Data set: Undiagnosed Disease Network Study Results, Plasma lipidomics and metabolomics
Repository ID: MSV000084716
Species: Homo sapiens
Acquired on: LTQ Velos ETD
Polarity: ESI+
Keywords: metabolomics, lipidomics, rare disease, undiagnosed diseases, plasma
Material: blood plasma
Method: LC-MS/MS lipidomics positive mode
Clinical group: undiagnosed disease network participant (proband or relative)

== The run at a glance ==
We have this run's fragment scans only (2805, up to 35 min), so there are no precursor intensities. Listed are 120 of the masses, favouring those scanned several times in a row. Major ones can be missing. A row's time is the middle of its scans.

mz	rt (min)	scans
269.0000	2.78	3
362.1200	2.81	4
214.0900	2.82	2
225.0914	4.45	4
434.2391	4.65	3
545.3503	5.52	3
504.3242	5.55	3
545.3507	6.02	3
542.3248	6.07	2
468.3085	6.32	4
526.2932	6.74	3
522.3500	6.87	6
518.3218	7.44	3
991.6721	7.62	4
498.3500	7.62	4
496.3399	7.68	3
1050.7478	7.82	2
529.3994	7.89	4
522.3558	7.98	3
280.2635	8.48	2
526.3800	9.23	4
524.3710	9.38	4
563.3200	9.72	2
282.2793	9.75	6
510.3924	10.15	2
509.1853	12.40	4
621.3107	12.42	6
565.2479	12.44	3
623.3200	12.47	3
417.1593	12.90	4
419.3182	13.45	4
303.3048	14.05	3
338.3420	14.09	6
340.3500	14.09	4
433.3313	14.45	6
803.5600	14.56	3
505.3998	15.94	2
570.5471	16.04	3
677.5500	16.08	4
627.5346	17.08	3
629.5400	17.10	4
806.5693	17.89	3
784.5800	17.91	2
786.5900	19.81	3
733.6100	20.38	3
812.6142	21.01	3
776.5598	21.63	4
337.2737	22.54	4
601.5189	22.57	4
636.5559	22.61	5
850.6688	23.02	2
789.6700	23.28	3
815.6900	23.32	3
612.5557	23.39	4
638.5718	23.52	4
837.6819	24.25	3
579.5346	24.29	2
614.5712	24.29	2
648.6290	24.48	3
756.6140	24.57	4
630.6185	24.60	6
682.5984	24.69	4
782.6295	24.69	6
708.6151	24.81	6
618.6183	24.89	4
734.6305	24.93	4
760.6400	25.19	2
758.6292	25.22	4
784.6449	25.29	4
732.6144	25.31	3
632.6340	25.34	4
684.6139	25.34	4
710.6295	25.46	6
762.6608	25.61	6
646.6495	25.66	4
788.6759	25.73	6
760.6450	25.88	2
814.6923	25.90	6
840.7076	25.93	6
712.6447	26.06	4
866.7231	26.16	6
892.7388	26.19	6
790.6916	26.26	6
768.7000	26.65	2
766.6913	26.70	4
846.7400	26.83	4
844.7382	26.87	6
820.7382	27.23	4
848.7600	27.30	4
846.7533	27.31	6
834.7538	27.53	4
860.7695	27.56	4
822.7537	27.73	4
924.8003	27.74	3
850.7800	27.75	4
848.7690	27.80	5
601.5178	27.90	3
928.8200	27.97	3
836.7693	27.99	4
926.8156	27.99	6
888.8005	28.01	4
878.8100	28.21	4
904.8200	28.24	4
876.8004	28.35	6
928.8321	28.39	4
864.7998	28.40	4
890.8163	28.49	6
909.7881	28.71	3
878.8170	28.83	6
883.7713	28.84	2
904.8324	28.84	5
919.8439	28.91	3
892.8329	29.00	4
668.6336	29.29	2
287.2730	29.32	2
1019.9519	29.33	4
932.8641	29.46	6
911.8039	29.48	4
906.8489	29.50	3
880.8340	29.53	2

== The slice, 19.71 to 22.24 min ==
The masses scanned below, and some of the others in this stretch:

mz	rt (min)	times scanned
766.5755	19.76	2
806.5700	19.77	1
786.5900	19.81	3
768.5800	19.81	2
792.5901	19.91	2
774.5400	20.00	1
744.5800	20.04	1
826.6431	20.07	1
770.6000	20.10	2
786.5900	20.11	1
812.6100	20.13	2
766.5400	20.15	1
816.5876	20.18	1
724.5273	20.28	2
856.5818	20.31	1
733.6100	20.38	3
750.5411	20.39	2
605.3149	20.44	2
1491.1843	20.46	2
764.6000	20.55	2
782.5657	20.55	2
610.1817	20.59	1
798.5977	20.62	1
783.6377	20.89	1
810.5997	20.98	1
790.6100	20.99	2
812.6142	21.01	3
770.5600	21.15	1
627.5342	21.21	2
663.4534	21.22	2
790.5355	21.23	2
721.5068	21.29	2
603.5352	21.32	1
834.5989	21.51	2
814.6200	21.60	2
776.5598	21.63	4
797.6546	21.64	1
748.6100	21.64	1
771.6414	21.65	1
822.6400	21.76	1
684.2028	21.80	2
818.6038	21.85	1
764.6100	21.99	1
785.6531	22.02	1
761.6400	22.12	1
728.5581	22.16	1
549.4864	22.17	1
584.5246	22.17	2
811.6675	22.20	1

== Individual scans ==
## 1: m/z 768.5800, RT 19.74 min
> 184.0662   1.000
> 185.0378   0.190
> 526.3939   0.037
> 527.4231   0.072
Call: Tentative composition C44H81NO7P+. The selected precursor is its M+2 isotope peak.

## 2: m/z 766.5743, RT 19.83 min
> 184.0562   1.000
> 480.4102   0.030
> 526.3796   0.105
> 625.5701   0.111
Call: The ion is C44H81NO7P+. This scan alone may not settle the call.

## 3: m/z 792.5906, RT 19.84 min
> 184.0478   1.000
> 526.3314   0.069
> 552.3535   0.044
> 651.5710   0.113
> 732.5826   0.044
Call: Tentative composition C46H83NO7P+. This scan alone may not settle the call.

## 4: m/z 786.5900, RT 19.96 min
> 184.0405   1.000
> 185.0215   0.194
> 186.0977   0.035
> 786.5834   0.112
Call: A weak lead: PC 36:3, C44H82NO8P, [M+H]+. The selected precursor is its M+2 isotope peak.

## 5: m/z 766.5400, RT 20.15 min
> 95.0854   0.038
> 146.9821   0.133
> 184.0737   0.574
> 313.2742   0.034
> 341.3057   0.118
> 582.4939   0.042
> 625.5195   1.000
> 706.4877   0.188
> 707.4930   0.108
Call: Fragments: 341.3057 C21H41O3+, 184.0737 C5H15NO4P+. The ion is C43H77NO8P+. Likely class: Glycerophospholipids.

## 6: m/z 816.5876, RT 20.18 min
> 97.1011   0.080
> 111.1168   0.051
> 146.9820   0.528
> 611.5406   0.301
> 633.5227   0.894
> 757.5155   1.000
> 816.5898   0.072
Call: Peaks explained: 757.5155 C43H75NaO7P+, 146.9820 C2H5NaO4P+. Likely formula C46H84NO7P ([M+Na]+, ion C46H84NNaO7P+). Likely class: Glycerophospholipids.

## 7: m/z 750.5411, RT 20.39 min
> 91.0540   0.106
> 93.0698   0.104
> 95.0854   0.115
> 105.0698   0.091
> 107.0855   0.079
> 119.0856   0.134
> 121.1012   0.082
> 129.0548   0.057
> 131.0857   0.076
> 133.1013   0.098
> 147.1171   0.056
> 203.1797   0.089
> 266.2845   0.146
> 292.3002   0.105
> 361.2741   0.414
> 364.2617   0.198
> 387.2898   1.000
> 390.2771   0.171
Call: Fragments: 387.2898 C25H39O3+, 364.2617 C18H39NO4P+, 361.2741 C23H37O3+. The ion is C43H77NO7P+. Likely class: Glycerophospholipids.

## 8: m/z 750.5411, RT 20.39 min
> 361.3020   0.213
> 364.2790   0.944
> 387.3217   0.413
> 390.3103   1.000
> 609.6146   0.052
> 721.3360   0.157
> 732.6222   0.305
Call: Tentative composition C43H77NO7P+. This scan alone may not settle the call.

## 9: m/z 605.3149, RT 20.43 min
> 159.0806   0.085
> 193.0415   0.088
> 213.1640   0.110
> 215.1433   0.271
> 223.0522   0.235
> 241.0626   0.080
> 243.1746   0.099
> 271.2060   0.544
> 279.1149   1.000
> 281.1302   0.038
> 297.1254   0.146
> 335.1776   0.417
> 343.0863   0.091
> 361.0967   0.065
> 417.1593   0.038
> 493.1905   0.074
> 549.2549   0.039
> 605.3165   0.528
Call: Fragment formulas: 335.1776 C19H28O3P+, 279.1149 C15H20O3P+, 271.2060 C19H27O+, 215.1433 C15H19O+. Neutral formula C33H50O6P2 ([M+H]+); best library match Bis (2,4-di-tert-butylphenyl) pentaerythritol diphosphite, SMILES CC(C)(C)c1ccc(OP2OCC3(CO2)COP(Oc2ccc(C(C)(C)C)cc2C(C)(C)C)OC3)c(C(C)(C)C)c1.

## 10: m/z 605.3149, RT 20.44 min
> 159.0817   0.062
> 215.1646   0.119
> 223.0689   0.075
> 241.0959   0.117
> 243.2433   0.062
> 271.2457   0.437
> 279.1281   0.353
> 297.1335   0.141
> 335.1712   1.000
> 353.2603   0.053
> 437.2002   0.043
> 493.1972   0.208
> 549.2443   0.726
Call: The ion is C33H51O6P2+. This scan alone may not settle the call.

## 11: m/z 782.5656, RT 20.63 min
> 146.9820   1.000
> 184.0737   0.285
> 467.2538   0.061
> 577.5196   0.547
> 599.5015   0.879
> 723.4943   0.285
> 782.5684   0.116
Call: Fragments: 723.4943 C39H73NaO8P+, 146.9820 C2H5NaO4P+. [M+Na]+ of PC 34:1, C42H82NO8P.

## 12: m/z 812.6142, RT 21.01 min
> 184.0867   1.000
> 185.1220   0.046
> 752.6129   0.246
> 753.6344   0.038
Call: The ion is C46H87NO8P+. This scan alone may not settle the call.

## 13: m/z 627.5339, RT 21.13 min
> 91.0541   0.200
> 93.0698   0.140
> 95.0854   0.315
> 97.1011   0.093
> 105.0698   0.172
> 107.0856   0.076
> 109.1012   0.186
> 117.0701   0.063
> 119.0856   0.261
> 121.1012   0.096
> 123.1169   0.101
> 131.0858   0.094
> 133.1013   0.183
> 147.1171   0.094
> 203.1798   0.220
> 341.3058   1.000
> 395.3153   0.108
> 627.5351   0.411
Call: Peaks explained: 341.3058 C21H41O3+, 203.1798 C15H23+, 119.0856 C9H11+, 95.0854 C7H11+. Likely formula C41H72O5 ([M+H-H2O]+, ion C41H71O4+). Likely class: Glycerolipids.

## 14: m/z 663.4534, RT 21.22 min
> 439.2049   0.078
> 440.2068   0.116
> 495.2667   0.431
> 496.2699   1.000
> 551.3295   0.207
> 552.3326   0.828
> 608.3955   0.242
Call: Assigned ions: 551.3295 C34H48O4P+, 495.2667 C30H40O4P+, 439.2049 C26H32O4P+. Likely Tris(2,4-di-tert-butylphenyl)phosphate, CC(C)(C)c1ccc(OP(=O)(Oc2ccc(C(C)(C)C)cc2C(C)(C)C)Oc2ccc(C(C)(C)C)cc2C(C)(C)C)c(C(C)(C)C)c1 (C42H63O4P, [M+H]+).

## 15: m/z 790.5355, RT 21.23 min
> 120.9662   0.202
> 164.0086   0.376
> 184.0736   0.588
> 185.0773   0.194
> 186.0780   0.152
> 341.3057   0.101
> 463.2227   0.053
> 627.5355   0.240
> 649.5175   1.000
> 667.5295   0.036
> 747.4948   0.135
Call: Tentative composition C43H78NNaO8P+. Likely class: Glycerophospholipids. This scan alone may not settle the call.

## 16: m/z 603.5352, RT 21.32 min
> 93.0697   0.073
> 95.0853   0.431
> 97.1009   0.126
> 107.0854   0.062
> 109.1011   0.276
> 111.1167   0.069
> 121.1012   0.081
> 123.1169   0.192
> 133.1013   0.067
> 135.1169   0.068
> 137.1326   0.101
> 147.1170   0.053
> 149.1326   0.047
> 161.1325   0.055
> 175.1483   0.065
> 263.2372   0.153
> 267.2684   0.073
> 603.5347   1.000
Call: Assigned ions: 123.1169 C9H15+, 109.1011 C8H13+, 95.0853 C7H11+. Likely formula C39H72O5 ([M+H-H2O]+, ion C39H71O4+). Likely class: Glycerolipids.

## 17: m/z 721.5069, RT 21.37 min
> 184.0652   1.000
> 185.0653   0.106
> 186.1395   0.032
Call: Tentative composition C38H73O12+. This scan alone may not settle the call. Much of the strong signal is not assigned to this ion.

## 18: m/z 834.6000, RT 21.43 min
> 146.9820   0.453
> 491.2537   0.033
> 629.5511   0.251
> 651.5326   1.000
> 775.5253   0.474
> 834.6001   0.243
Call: Assigned ions: 775.5253 C43H77NaO8P+, 146.9820 C2H5NaO4P+. Tentative composition C46H86NNaO8P+. Likely class: Glycerophospholipids.

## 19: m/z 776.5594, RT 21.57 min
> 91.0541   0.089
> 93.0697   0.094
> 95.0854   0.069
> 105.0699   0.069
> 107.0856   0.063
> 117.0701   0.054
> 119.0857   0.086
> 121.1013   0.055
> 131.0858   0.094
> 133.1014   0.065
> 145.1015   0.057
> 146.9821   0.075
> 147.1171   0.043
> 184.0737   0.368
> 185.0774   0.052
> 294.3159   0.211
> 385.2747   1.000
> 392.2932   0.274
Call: Peaks explained: 392.2932 C20H43NO4P+, 385.2747 C25H37O3+, 184.0737 C5H15NO4P+. The ion is C45H79NO7P+. Likely class: Glycerophospholipids.

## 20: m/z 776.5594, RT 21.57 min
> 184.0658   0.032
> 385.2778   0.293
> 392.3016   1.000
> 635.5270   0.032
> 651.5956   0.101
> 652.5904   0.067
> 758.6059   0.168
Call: The ion is C45H79NO7P+.

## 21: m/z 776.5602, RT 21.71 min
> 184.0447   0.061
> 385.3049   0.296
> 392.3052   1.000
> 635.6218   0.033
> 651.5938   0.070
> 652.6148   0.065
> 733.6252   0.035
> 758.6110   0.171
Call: Tentative composition C45H79NO7P+. Likely class: Glycerophospholipids. This scan alone may not settle the call.

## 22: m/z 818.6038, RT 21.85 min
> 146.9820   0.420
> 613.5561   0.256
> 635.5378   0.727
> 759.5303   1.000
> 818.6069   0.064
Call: Assigned product ions: 759.5303 C43H77NaO7P+, 146.9820 C2H5NaO4P+. Likely formula C46H86NO7P ([M+Na]+, ion C46H86NNaO7P+). Likely class: Glycerophospholipids.

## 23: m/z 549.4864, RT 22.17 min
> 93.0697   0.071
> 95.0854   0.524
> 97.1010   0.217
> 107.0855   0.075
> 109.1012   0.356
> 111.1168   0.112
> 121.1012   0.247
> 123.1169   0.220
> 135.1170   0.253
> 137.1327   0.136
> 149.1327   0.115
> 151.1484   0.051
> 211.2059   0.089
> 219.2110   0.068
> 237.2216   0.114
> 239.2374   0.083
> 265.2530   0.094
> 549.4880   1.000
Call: Fragment formulas: 135.1170 C10H15+, 109.1012 C8H13+, 95.0854 C7H11+. Likely formula C35H66O5 ([M+H-H2O]+, ion C35H65O4+). Likely class: Glycerolipids.

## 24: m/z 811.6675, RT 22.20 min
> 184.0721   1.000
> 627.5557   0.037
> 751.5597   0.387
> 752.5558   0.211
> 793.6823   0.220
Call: sphingomyelin; SM 42:3;O2; C47H91N2O6P; [M+H]+.

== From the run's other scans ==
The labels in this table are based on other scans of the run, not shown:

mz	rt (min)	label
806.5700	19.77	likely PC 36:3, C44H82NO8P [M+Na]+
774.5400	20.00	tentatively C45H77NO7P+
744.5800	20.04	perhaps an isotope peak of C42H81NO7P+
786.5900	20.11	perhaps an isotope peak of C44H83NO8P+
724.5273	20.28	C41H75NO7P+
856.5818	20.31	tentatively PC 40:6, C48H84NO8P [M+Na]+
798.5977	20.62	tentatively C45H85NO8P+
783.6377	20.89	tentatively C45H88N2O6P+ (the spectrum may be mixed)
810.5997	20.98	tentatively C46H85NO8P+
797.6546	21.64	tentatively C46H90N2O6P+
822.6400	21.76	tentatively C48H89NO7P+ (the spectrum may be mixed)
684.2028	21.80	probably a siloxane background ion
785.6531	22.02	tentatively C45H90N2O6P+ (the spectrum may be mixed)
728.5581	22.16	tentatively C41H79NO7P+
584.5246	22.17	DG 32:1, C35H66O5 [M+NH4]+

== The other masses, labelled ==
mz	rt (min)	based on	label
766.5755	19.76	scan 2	probably C44H81NO7P+
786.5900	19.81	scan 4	perhaps an isotope peak of C44H83NO8P+
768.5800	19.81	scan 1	perhaps an isotope peak of C44H81NO7P+
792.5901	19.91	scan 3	tentatively C46H83NO7P+
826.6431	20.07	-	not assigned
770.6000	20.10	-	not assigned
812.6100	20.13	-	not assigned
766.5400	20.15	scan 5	C43H77NO8P+
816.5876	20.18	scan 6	probably C46H84NO7P [M+Na]+
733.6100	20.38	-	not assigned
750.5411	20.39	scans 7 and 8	C43H77NO7P+
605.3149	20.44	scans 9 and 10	putatively Bis (2,4-di-tert-butylphenyl) pentaerythritol diphosphite, C33H50O6P2 [M+H]+, usually a lab contaminant
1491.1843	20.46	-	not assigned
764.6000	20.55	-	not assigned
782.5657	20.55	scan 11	PC 34:1, C42H82NO8P [M+Na]+
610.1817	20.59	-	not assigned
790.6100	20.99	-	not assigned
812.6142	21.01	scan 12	probably C46H87NO8P+
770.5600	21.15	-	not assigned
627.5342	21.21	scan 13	probably C41H72O5 [M+H-H2O]+
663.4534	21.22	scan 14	likely Tris(2,4-di-tert-butylphenyl)phosphate, C42H63O4P [M+H]+, usually a lab contaminant
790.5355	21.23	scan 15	tentatively C43H78NNaO8P+
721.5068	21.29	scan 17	tentatively C38H73O12+ (the spectrum may be mixed)
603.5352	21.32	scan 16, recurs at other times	probably C39H72O5 [M+H-H2O]+ (perhaps background, or a peak's tail)
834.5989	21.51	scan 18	tentatively C46H86NNaO8P+
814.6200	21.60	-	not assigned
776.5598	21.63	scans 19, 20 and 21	C45H79NO7P+
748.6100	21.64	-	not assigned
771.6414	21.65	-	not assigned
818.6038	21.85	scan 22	probably C46H86NO7P [M+Na]+
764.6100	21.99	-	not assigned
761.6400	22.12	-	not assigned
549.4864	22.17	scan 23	probably C35H66O5 [M+H-H2O]+
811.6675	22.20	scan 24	SM 42:3;O2, C47H91N2O6P [M+H]+